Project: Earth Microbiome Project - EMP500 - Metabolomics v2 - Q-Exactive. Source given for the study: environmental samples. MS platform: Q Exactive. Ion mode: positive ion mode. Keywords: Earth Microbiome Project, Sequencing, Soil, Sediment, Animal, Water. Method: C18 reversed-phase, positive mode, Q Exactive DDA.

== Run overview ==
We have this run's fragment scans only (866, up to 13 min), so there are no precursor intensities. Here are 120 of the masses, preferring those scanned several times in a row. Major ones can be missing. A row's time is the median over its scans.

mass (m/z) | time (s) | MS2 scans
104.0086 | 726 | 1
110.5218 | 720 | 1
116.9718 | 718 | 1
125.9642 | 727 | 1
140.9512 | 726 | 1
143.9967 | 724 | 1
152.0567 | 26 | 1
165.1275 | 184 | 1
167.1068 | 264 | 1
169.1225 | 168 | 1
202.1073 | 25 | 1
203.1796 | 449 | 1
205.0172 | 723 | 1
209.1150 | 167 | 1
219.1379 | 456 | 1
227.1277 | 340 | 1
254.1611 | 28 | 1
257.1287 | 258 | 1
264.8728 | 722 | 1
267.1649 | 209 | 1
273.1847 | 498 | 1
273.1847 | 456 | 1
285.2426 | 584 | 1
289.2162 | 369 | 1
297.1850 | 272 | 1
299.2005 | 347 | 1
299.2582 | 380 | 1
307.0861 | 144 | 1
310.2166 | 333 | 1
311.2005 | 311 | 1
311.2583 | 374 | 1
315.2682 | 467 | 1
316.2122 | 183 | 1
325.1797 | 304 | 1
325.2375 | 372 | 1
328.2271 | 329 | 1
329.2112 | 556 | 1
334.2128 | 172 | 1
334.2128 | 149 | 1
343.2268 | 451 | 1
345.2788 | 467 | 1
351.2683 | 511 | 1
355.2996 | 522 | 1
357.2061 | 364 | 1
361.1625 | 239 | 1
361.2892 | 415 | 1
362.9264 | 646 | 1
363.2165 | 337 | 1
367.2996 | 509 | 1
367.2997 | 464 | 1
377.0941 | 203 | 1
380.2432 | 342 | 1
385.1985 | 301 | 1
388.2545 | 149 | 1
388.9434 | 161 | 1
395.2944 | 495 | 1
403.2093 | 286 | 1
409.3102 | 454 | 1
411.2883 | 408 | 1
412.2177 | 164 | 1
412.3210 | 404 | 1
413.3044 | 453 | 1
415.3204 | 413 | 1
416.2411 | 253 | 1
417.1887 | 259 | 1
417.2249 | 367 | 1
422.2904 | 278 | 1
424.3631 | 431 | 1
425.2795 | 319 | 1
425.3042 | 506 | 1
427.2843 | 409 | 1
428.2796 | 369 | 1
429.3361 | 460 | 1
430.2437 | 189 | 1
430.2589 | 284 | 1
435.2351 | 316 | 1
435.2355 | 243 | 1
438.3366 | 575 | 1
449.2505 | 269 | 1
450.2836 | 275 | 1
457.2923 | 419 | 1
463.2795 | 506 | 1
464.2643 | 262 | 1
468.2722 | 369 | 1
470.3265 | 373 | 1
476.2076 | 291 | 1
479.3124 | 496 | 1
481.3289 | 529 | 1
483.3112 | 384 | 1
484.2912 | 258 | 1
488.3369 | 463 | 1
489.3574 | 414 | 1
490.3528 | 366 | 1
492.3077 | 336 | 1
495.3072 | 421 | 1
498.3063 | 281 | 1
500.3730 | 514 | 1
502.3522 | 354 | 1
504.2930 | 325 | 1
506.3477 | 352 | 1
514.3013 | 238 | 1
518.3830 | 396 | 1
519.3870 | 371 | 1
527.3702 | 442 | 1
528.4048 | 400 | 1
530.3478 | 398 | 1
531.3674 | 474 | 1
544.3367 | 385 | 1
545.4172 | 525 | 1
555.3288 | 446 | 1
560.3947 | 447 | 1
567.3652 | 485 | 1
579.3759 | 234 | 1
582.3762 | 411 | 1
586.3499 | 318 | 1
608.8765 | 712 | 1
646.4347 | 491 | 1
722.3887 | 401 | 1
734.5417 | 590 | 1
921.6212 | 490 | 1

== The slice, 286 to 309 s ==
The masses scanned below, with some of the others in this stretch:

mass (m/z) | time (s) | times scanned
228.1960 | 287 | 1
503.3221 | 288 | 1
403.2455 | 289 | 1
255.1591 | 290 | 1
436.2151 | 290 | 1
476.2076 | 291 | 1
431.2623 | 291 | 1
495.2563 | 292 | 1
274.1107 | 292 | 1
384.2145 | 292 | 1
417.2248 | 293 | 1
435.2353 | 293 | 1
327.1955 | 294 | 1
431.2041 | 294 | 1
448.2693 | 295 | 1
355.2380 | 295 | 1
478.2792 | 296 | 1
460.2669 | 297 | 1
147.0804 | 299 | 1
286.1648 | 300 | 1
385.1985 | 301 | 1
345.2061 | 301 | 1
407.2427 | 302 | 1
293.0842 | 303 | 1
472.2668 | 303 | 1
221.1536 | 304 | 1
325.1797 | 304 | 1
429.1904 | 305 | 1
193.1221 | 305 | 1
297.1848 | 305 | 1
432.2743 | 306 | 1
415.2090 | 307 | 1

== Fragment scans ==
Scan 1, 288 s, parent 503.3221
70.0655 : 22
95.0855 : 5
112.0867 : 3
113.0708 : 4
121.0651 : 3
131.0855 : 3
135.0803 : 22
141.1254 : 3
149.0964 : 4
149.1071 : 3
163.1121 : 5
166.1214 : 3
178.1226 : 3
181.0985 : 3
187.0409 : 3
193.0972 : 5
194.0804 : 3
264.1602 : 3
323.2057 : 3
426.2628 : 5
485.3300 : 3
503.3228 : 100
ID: Fragments with one fitting formula: 163.1121 C11H15O+, 149.1071 C9H13N2+, 149.0964 C10H13O+, 135.0803 C9H11O+, 131.0855 C10H11+, 121.0651 C8H9O+, 113.0708 C5H9N2O+, 112.0867 C5H10N3+, 95.0855 C7H11+, 70.0655 C4H8N+. No confident formula. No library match.

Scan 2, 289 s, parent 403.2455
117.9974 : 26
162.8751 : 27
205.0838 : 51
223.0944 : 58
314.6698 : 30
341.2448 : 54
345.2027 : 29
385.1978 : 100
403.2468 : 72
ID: Tentative composition C22H36NaO5+. A better scan would help confirm this.
Fragment ions: m/z 205.0838 C10H14NaO3+ | m/z 223.0944 C10H16NaO4+ | m/z 341.2448 C21H34NaO2+ | m/z 345.2027 C19H30NaO4+ | m/z 403.2468 C22H36NaO5+ precursor
Chance of each structure for C22H36O5 [M+Na]+: Limaprost, CCCCC(C)CC(O)C=CC1C(O)CC(=O)C1CCCCC=CC(=O)O: 0.19 | none of these: 0.81

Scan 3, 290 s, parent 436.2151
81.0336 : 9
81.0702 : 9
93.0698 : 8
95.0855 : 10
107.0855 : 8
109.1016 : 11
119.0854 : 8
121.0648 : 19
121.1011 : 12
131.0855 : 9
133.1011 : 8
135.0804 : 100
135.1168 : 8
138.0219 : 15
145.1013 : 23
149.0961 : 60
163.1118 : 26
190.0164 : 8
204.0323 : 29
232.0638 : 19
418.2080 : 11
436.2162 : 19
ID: Tentative composition C23H34NO5S+.
Fragment ions: m/z 81.0336 C5H5O+ | m/z 81.0702 C6H9+ | m/z 93.0698 C7H9+ | m/z 95.0855 C7H11+ | m/z 107.0855 C8H11+ | m/z 109.1016 C8H13+ | m/z 119.0854 C9H11+ | m/z 121.0648 C8H9O+ | m/z 131.0855 C10H11+ | m/z 135.0804 C9H11O+ | m/z 135.1168 C10H15+ | m/z 138.0219 C3H8NO3S+ | m/z 145.1013 C11H13+ | m/z 149.0961 C10H13O+ | m/z 163.1118 C11H15O+ | m/z 190.0164 C6H8NO4S+ | m/z 204.0323 C7H10NO4S+ | m/z 232.0638 C9H14NO4S+ | m/z 436.2162 C23H34NO5S+ precursor

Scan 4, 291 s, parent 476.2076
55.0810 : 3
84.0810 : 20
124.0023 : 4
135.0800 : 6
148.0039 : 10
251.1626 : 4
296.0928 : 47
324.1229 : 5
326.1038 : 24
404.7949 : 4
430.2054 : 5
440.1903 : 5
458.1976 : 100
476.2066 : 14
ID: Tentative composition C23H35NNaO6S+. Another ion of the same compound would help confirm this.
Fragment ions: m/z 84.0810 C5H10N+ | m/z 135.0800 C9H11O+ | m/z 251.1626 C13H24NaO3+ | m/z 296.0928 C12H19NNaO4S+ | m/z 324.1229 C14H23NNaO4S+ | m/z 326.1038 C13H21NNaO5S+ | m/z 458.1976 C23H33NNaO5S+ | m/z 476.2066 C23H35NNaO6S+ precursor

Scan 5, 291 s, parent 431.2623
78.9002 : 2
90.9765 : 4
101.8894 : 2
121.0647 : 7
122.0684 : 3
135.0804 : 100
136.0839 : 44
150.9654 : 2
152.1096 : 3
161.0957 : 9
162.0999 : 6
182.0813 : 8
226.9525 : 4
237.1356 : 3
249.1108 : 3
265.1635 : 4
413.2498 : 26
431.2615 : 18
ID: Fragments with one fitting formula: 135.0804 C9H11O+, 121.0647 C8H9O+. No confident formula. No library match.

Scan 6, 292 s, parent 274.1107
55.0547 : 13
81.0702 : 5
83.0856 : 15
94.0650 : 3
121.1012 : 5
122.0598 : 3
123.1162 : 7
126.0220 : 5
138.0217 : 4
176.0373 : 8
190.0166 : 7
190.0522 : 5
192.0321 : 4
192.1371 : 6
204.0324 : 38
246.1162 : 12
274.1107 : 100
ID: Mass differences fit CO to 246.1162. Ranked ion formulas (unconfirmed): C12H20NO4S+, score 0.58; C15H17ClN3+, score 0.42. If right, neutral C12H19NO4S, [M+H]+. If C12H20NO4S+: fragment formulas: 246.1162 C11H20NO3S+, 204.0324 C7H10NO4S+, 192.0321 C6H10NO4S+, 190.0166 C6H8NO4S+, 176.0373 C6H10NO3S+, 138.0217 C3H8NO3S+, 126.0220 C2H8NO3S+, 123.1162 C9H15+, 122.0598 C7H8NO+, 94.0650 C6H8N+, 83.0856 C6H11+, 81.0702 C6H9+, 55.0547 C4H7+. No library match.

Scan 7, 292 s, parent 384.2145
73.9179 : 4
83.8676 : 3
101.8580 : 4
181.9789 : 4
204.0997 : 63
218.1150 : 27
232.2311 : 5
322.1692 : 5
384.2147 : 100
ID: C21H31NNaO4+; most likely C21H31NO4 as [M+Na]+. No structure assigned.
Fragment ions: m/z 204.0997 C10H15NNaO2+ | m/z 218.1150 C11H17NNaO2+ | m/z 384.2147 C21H31NNaO4+ precursor

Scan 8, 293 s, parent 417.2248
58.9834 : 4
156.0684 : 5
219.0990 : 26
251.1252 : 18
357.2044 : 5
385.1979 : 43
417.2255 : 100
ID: Composition C22H34NaO6+; not identified further.
Fragment ions: m/z 219.0990 C11H16NaO3+ | m/z 251.1252 C12H20NaO4+ | m/z 357.2044 C20H30NaO4+ | m/z 385.1979 C21H30NaO5+ | m/z 417.2255 C22H34NaO6+ precursor

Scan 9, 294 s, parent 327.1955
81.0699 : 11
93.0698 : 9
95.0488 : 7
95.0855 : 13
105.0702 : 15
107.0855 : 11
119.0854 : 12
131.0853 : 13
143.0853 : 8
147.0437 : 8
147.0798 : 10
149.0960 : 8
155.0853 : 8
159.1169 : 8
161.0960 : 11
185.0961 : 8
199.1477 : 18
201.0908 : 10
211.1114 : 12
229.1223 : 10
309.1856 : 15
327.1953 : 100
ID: Composition C21H27O3+; not identified further.
Fragment ions: m/z 81.0699 C6H9+ | m/z 93.0698 C7H9+ | m/z 95.0488 C6H7O+ | m/z 95.0855 C7H11+ | m/z 105.0702 C8H9+ | m/z 107.0855 C8H11+ | m/z 119.0854 C9H11+ | m/z 131.0853 C10H11+ | m/z 143.0853 C11H11+ | m/z 147.0437 C9H7O2+ | m/z 147.0798 C10H11O+ | m/z 149.0960 C10H13O+ | m/z 155.0853 C12H11+ | m/z 159.1169 C12H15+ | m/z 161.0960 C11H13O+ | m/z 185.0961 C13H13O+ | m/z 199.1477 C15H19+ | m/z 201.0908 C13H13O2+ | m/z 211.1114 C15H15O+ | m/z 229.1223 C15H17O2+ | m/z 309.1856 C21H25O2+ | m/z 327.1953 C21H27O3+ precursor

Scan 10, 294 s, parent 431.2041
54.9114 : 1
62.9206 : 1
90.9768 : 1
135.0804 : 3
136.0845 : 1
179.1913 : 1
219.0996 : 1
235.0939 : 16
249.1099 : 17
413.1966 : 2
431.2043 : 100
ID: C22H32NaO7+; most likely C22H32O7 as [M+Na]+. No structure assigned.
Fragment ions: m/z 135.0804 C9H11O+ | m/z 219.0996 C11H16NaO3+ | m/z 235.0939 C11H16NaO4+ | m/z 249.1099 C12H18NaO4+ | m/z 431.2043 C22H32NaO7+ precursor

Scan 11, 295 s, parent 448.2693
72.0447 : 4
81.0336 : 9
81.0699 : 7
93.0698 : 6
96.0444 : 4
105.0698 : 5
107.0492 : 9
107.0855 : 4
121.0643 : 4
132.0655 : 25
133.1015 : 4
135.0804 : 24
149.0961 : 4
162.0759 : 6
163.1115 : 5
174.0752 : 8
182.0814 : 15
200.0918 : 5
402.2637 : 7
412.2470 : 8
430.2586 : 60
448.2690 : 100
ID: Composition C25H38NO6+; not identified further.
Fragment ions: m/z 72.0447 C3H6NO+ | m/z 81.0336 C5H5O+ | m/z 81.0699 C6H9+ | m/z 93.0698 C7H9+ | m/z 96.0444 C5H6NO+ | m/z 105.0698 C8H9+ | m/z 107.0492 C7H7O+ | m/z 107.0855 C8H11+ | m/z 121.0643 C8H9O+ | m/z 132.0655 C5H10NO3+ | m/z 135.0804 C9H11O+ | m/z 149.0961 C10H13O+ | m/z 162.0759 C6H12NO4+ | m/z 163.1115 C11H15O+ | m/z 174.0752 C7H12NO4+ | m/z 182.0814 C9H12NO3+ | m/z 200.0918 C9H14NO4+ | m/z 402.2637 C24H36NO4+ | m/z 412.2470 C25H34NO4+ | m/z 430.2586 C25H36NO5+ | m/z 448.2690 C25H38NO6+ precursor

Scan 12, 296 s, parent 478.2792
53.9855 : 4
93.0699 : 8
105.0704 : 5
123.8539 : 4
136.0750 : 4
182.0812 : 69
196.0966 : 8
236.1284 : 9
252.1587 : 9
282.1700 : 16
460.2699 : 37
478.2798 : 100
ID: C26H40NO7+; most likely C26H39NO7 as [M+H]+. No structure assigned.
Fragment ions: m/z 93.0699 C7H9+ | m/z 105.0704 C8H9+ | m/z 136.0750 C8H10NO+ | m/z 182.0812 C9H12NO3+ | m/z 196.0966 C10H14NO3+ | m/z 236.1284 C13H18NO3+ | m/z 252.1587 C14H22NO3+ | m/z 282.1700 C15H24NO4+ | m/z 460.2699 C26H38NO6+ | m/z 478.2798 C26H40NO7+ precursor

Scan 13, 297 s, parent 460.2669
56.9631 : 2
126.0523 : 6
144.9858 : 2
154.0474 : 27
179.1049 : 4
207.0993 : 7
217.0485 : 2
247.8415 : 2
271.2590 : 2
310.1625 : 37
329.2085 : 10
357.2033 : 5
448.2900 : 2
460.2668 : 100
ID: Tentative composition C24H39NNaO6+.
Fragment ions: m/z 126.0523 C4H9NNaO2+ | m/z 154.0474 C5H9NNaO3+ | m/z 179.1049 C9H16NaO2+ | m/z 207.0993 C10H16NaO3+ | m/z 310.1625 C14H25NNaO5+ | m/z 329.2085 C19H30NaO3+ | m/z 357.2033 C20H30NaO4+ | m/z 460.2668 C24H39NNaO6+ precursor

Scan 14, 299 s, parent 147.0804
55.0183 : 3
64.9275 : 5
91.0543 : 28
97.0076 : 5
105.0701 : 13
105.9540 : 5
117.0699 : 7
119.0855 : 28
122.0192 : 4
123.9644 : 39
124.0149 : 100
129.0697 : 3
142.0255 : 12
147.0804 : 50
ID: Composition C10H11O+; not identified further. Much of the strong signal is not assigned to this ion.

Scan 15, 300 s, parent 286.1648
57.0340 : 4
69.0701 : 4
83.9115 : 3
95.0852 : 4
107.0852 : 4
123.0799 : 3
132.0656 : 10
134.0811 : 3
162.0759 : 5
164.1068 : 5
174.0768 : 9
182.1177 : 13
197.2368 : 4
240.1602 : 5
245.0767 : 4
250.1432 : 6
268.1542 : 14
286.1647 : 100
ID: Composition C14H24NO5+; not identified further.
Fragment ions: m/z 57.0340 C3H5O+ | m/z 69.0701 C5H9+ | m/z 95.0852 C7H11+ | m/z 107.0852 C8H11+ | m/z 123.0799 C8H11O+ | m/z 132.0656 C5H10NO3+ | m/z 134.0811 C5H12NO3+ | m/z 162.0759 C6H12NO4+ | m/z 164.1068 C10H14NO+ | m/z 174.0768 C7H12NO4+ | m/z 182.1177 C10H16NO2+ | m/z 240.1602 C13H22NO3+ | m/z 250.1432 C14H20NO3+ | m/z 268.1542 C14H22NO4+ | m/z 286.1647 C14H24NO5+ precursor

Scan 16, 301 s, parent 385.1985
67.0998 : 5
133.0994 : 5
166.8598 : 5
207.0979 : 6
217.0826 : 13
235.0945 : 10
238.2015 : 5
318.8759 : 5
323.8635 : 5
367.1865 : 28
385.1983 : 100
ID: Tentative composition C21H30NaO5+.
Fragment ions: m/z 217.0826 C11H14NaO3+ | m/z 235.0945 C11H16NaO4+ | m/z 367.1865 C21H28NaO4+ | m/z 385.1983 C21H30NaO5+ precursor

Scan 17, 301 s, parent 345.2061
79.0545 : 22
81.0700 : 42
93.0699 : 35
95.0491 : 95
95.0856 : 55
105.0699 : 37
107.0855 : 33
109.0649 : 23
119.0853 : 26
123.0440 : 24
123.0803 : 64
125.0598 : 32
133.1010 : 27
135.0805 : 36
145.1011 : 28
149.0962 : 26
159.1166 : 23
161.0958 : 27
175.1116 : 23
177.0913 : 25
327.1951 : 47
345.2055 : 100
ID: Composition C21H29O4+; not identified further.
Fragment ions: m/z 79.0545 C6H7+ | m/z 81.0700 C6H9+ | m/z 93.0699 C7H9+ | m/z 95.0491 C6H7O+ | m/z 95.0856 C7H11+ | m/z 105.0699 C8H9+ | m/z 107.0855 C8H11+ | m/z 109.0649 C7H9O+ | m/z 119.0853 C9H11+ | m/z 123.0440 C7H7O2+ | m/z 123.0803 C8H11O+ | m/z 125.0598 C7H9O2+ | m/z 135.0805 C9H11O+ | m/z 145.1011 C11H13+ | m/z 149.0962 C10H13O+ | m/z 159.1166 C12H15+ | m/z 161.0958 C11H13O+ | m/z 175.1116 C12H15O+ | m/z 177.0913 C11H13O2+ | m/z 327.1951 C21H27O3+ | m/z 345.2055 C21H29O4+ precursor

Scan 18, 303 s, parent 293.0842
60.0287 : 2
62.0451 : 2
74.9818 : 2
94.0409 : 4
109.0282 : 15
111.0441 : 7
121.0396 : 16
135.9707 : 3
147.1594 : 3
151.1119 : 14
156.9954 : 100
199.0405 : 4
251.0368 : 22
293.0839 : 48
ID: C15H16O4S, seen as [M+H]+; assigned to 4-((4-Isopropoxyphenyl)sulfonyl)phenol, CC(C)Oc1ccc(S(=O)(=O)c2ccc(O)cc2)cc1.
Fragment ions: m/z 109.0282 C6H5O2+ | m/z 111.0441 C6H7O2+ | m/z 156.9954 C6H5O3S+ (*S(=O)(=O)c1ccc(O)cc1) | m/z 251.0368 C12H11O4S+ | m/z 293.0839 C15H17O4S+ precursor
Chance of each structure for C15H16O4S [M+H]+: 4-((4-Isopropoxyphenyl)sulfonyl)phenol, CC(C)Oc1ccc(S(=O)(=O)c2ccc(O)cc2)cc1: 0.90 | none of these: 0.10

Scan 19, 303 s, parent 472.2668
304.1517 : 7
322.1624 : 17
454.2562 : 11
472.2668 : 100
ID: Tentative composition C25H39NNaO6+.
Fragment ions: m/z 304.1517 C15H23NNaO4+ | m/z 322.1624 C15H25NNaO5+ | m/z 454.2562 C25H37NNaO5+ | m/z 472.2668 C25H39NNaO6+ precursor
Chance of each structure for C25H39NO6 [M+Na]+: $:00in-source, COC(=O)C=CC(O)C(O)CCC(C)=CC1C=C(C)C(C)C2C(CC(C)C)NC(=O)C12O: 0.09 | CCCCCCC(C)C=C(C)C=CC(=O)NC1=CC(O)(CCCCC(=O)O)C(O)CC1=O (in silico): 0.03 | none of these: 0.88

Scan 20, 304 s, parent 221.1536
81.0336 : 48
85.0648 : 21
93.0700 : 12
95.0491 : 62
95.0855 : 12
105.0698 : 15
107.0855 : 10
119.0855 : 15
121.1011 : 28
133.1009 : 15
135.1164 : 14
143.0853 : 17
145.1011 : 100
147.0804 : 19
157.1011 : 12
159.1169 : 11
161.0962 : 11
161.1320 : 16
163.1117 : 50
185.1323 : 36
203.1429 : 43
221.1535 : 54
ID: Composition C14H21O2+; not identified further.
Fragment ions: m/z 81.0336 C5H5O+ | m/z 85.0648 C5H9O+ | m/z 93.0700 C7H9+ | m/z 95.0491 C6H7O+ | m/z 95.0855 C7H11+ | m/z 105.0698 C8H9+ | m/z 107.0855 C8H11+ | m/z 119.0855 C9H11+ | m/z 135.1164 C10H15+ | m/z 143.0853 C11H11+ | m/z 145.1011 C11H13+ | m/z 147.0804 C10H11O+ | m/z 157.1011 C12H13+ | m/z 159.1169 C12H15+ | m/z 161.0962 C11H13O+ | m/z 161.1320 C12H17+ | m/z 163.1117 C11H15O+ | m/z 185.1323 C14H17+ | m/z 203.1429 C14H19O+ | m/z 221.1535 C14H21O2+ precursor

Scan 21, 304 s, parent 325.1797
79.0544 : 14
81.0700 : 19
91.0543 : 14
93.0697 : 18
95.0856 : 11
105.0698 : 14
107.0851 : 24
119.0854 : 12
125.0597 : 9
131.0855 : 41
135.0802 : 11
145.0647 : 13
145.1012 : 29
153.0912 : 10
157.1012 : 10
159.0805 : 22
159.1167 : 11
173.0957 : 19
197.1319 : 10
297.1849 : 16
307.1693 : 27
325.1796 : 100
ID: Composition C21H25O3+; not identified further.
Fragment ions: m/z 79.0544 C6H7+ | m/z 81.0700 C6H9+ | m/z 91.0543 C7H7+ | m/z 93.0697 C7H9+ | m/z 95.0856 C7H11+ | m/z 105.0698 C8H9+ | m/z 107.0851 C8H11+ | m/z 119.0854 C9H11+ | m/z 125.0597 C7H9O2+ | m/z 131.0855 C10H11+ | m/z 135.0802 C9H11O+ | m/z 145.0647 C10H9O+ | m/z 145.1012 C11H13+ | m/z 153.0912 C9H13O2+ | m/z 157.1012 C12H13+ | m/z 159.0805 C11H11O+ | m/z 159.1167 C12H15+ | m/z 173.0957 C12H13O+ | m/z 197.1319 C15H17+ | m/z 297.1849 C20H25O2+ | m/z 307.1693 C21H23O2+ | m/z 325.1796 C21H25O3+ precursor

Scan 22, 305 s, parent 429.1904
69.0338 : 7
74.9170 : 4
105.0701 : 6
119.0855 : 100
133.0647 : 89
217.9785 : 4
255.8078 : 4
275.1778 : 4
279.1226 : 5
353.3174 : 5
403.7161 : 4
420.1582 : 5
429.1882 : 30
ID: Tentative composition C24H29O7+.
Fragment ions: m/z 69.0338 C4H5O+ | m/z 105.0701 C8H9+ | m/z 119.0855 C9H11+ | m/z 133.0647 C9H9O+ | m/z 279.1226 C15H19O5+ | m/z 429.1882 C24H29O7+ precursor

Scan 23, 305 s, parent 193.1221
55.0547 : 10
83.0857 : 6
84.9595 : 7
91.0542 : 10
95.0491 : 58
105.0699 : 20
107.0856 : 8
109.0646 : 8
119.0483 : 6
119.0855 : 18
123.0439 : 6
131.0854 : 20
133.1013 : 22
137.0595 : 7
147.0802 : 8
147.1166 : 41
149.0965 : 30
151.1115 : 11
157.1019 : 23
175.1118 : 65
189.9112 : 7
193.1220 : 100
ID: [M+H-H2O]+ of C12H18O3; best candidate, uncertain: Jasmonic acid, CCC=CCC1C(=O)CCC1CC(=O)O.
Fragment ions: m/z 55.0547 C4H7+ | m/z 83.0857 C6H11+ | m/z 91.0542 C7H7+ | m/z 95.0491 C6H7O+ | m/z 105.0699 C8H9+ | m/z 107.0856 C8H11+ | m/z 109.0646 C7H9O+ | m/z 119.0483 C8H7O+ | m/z 119.0855 C9H11+ | m/z 123.0439 C7H7O2+ | m/z 131.0854 C10H11+ | m/z 137.0595 C8H9O2+ | m/z 147.0802 C10H11O+ | m/z 147.1166 C11H15+ | m/z 149.0965 C10H13O+ | m/z 151.1115 C10H15O+ | m/z 157.1019 C12H13+ | m/z 175.1118 C12H15O+ | m/z 193.1220 C12H17O2+ precursor
Chance of each structure for C12H18O3 [M+H-H2O]+: Jasmonic acid, CCC=CCC1C(=O)CCC1CC(=O)O: 0.55 | none of these: 0.45

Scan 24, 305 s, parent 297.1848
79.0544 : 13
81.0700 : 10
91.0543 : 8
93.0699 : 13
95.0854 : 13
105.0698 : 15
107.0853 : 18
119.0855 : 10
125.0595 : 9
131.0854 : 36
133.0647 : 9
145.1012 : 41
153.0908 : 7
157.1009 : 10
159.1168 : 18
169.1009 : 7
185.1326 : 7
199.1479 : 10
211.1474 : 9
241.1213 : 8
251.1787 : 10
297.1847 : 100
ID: Composition C20H25O2+; not identified further.
Fragment ions: m/z 79.0544 C6H7+ | m/z 81.0700 C6H9+ | m/z 91.0543 C7H7+ | m/z 93.0699 C7H9+ | m/z 95.0854 C7H11+ | m/z 105.0698 C8H9+ | m/z 107.0853 C8H11+ | m/z 119.0855 C9H11+ | m/z 125.0595 C7H9O2+ | m/z 131.0854 C10H11+ | m/z 133.0647 C9H9O+ | m/z 145.1012 C11H13+ | m/z 153.0908 C9H13O2+ | m/z 157.1009 C12H13+ | m/z 159.1168 C12H15+ | m/z 169.1009 C13H13+ | m/z 185.1326 C14H17+ | m/z 199.1479 C15H19+ | m/z 211.1474 C16H19+ | m/z 251.1787 C19H23+ | m/z 297.1847 C20H25O2+ precursor

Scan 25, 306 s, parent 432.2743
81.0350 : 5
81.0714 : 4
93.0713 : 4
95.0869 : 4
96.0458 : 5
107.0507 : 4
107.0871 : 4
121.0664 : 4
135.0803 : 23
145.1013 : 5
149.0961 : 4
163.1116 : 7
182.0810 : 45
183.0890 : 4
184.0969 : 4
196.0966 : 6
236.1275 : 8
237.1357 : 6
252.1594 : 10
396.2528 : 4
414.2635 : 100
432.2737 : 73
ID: C25H38NO5+; most likely C25H37NO5 as [M+H]+. No structure assigned.
Fragment ions: m/z 135.0803 C9H11O+ | m/z 145.1013 C11H13+ | m/z 163.1116 C11H15O+ | m/z 182.0810 C9H12NO3+ | m/z 184.0969 C9H14NO3+ | m/z 196.0966 C10H14NO3+ | m/z 236.1275 C13H18NO3+ | m/z 252.1594 C14H22NO3+ | m/z 414.2635 C25H36NO4+ | m/z 432.2737 C25H38NO5+ precursor

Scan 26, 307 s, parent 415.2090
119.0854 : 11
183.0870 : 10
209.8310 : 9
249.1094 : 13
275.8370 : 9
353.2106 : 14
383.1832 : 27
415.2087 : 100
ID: Composition C22H32NaO6+; not identified further.
Fragment ions: m/z 119.0854 C9H11+ | m/z 183.0870 C6H15O6+ | m/z 249.1094 C12H18NaO4+ | m/z 383.1832 C21H28NaO5+ | m/z 415.2087 C22H32NaO6+ precursor

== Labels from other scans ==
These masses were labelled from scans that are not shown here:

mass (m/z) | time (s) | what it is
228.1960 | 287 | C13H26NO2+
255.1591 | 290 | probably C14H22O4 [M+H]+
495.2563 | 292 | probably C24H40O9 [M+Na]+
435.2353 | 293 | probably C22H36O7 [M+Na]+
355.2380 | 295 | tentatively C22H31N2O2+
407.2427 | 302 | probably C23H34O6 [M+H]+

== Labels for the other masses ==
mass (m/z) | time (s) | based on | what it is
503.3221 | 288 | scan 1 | unknown
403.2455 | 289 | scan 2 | tentatively C22H36NaO5+
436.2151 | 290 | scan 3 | tentatively C23H34NO5S+
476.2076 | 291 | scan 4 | tentatively C23H35NNaO6S+
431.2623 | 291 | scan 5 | unknown
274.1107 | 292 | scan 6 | unknown
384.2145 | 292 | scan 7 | probably C21H31NO4 [M+Na]+
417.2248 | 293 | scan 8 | C22H34NaO6+
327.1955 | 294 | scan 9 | C21H27O3+
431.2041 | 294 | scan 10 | probably C22H32O7 [M+Na]+
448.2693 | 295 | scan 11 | C25H38NO6+
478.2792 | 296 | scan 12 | probably C26H39NO7 [M+H]+
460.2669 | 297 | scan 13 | tentatively C24H39NNaO6+
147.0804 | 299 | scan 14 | probably C10H11O+ (the spectrum may be mixed)
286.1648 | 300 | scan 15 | C14H24NO5+
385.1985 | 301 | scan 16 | tentatively C21H30NaO5+
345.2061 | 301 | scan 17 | C21H29O4+
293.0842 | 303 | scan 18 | 4-((4-Isopropoxyphenyl)sulfonyl)phenol, C15H16O4S [M+H]+, usually a lab contaminant
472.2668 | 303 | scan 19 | tentatively C25H39NNaO6+
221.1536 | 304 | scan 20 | C14H21O2+
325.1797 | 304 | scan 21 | C21H25O3+
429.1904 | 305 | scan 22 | tentatively C24H29O7+
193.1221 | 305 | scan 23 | tentatively Jasmonic acid, C12H18O3 [M+H-H2O]+
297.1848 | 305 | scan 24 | C20H25O2+
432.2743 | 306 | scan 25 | probably C25H37NO5 [M+H]+
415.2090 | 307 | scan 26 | C22H32NaO6+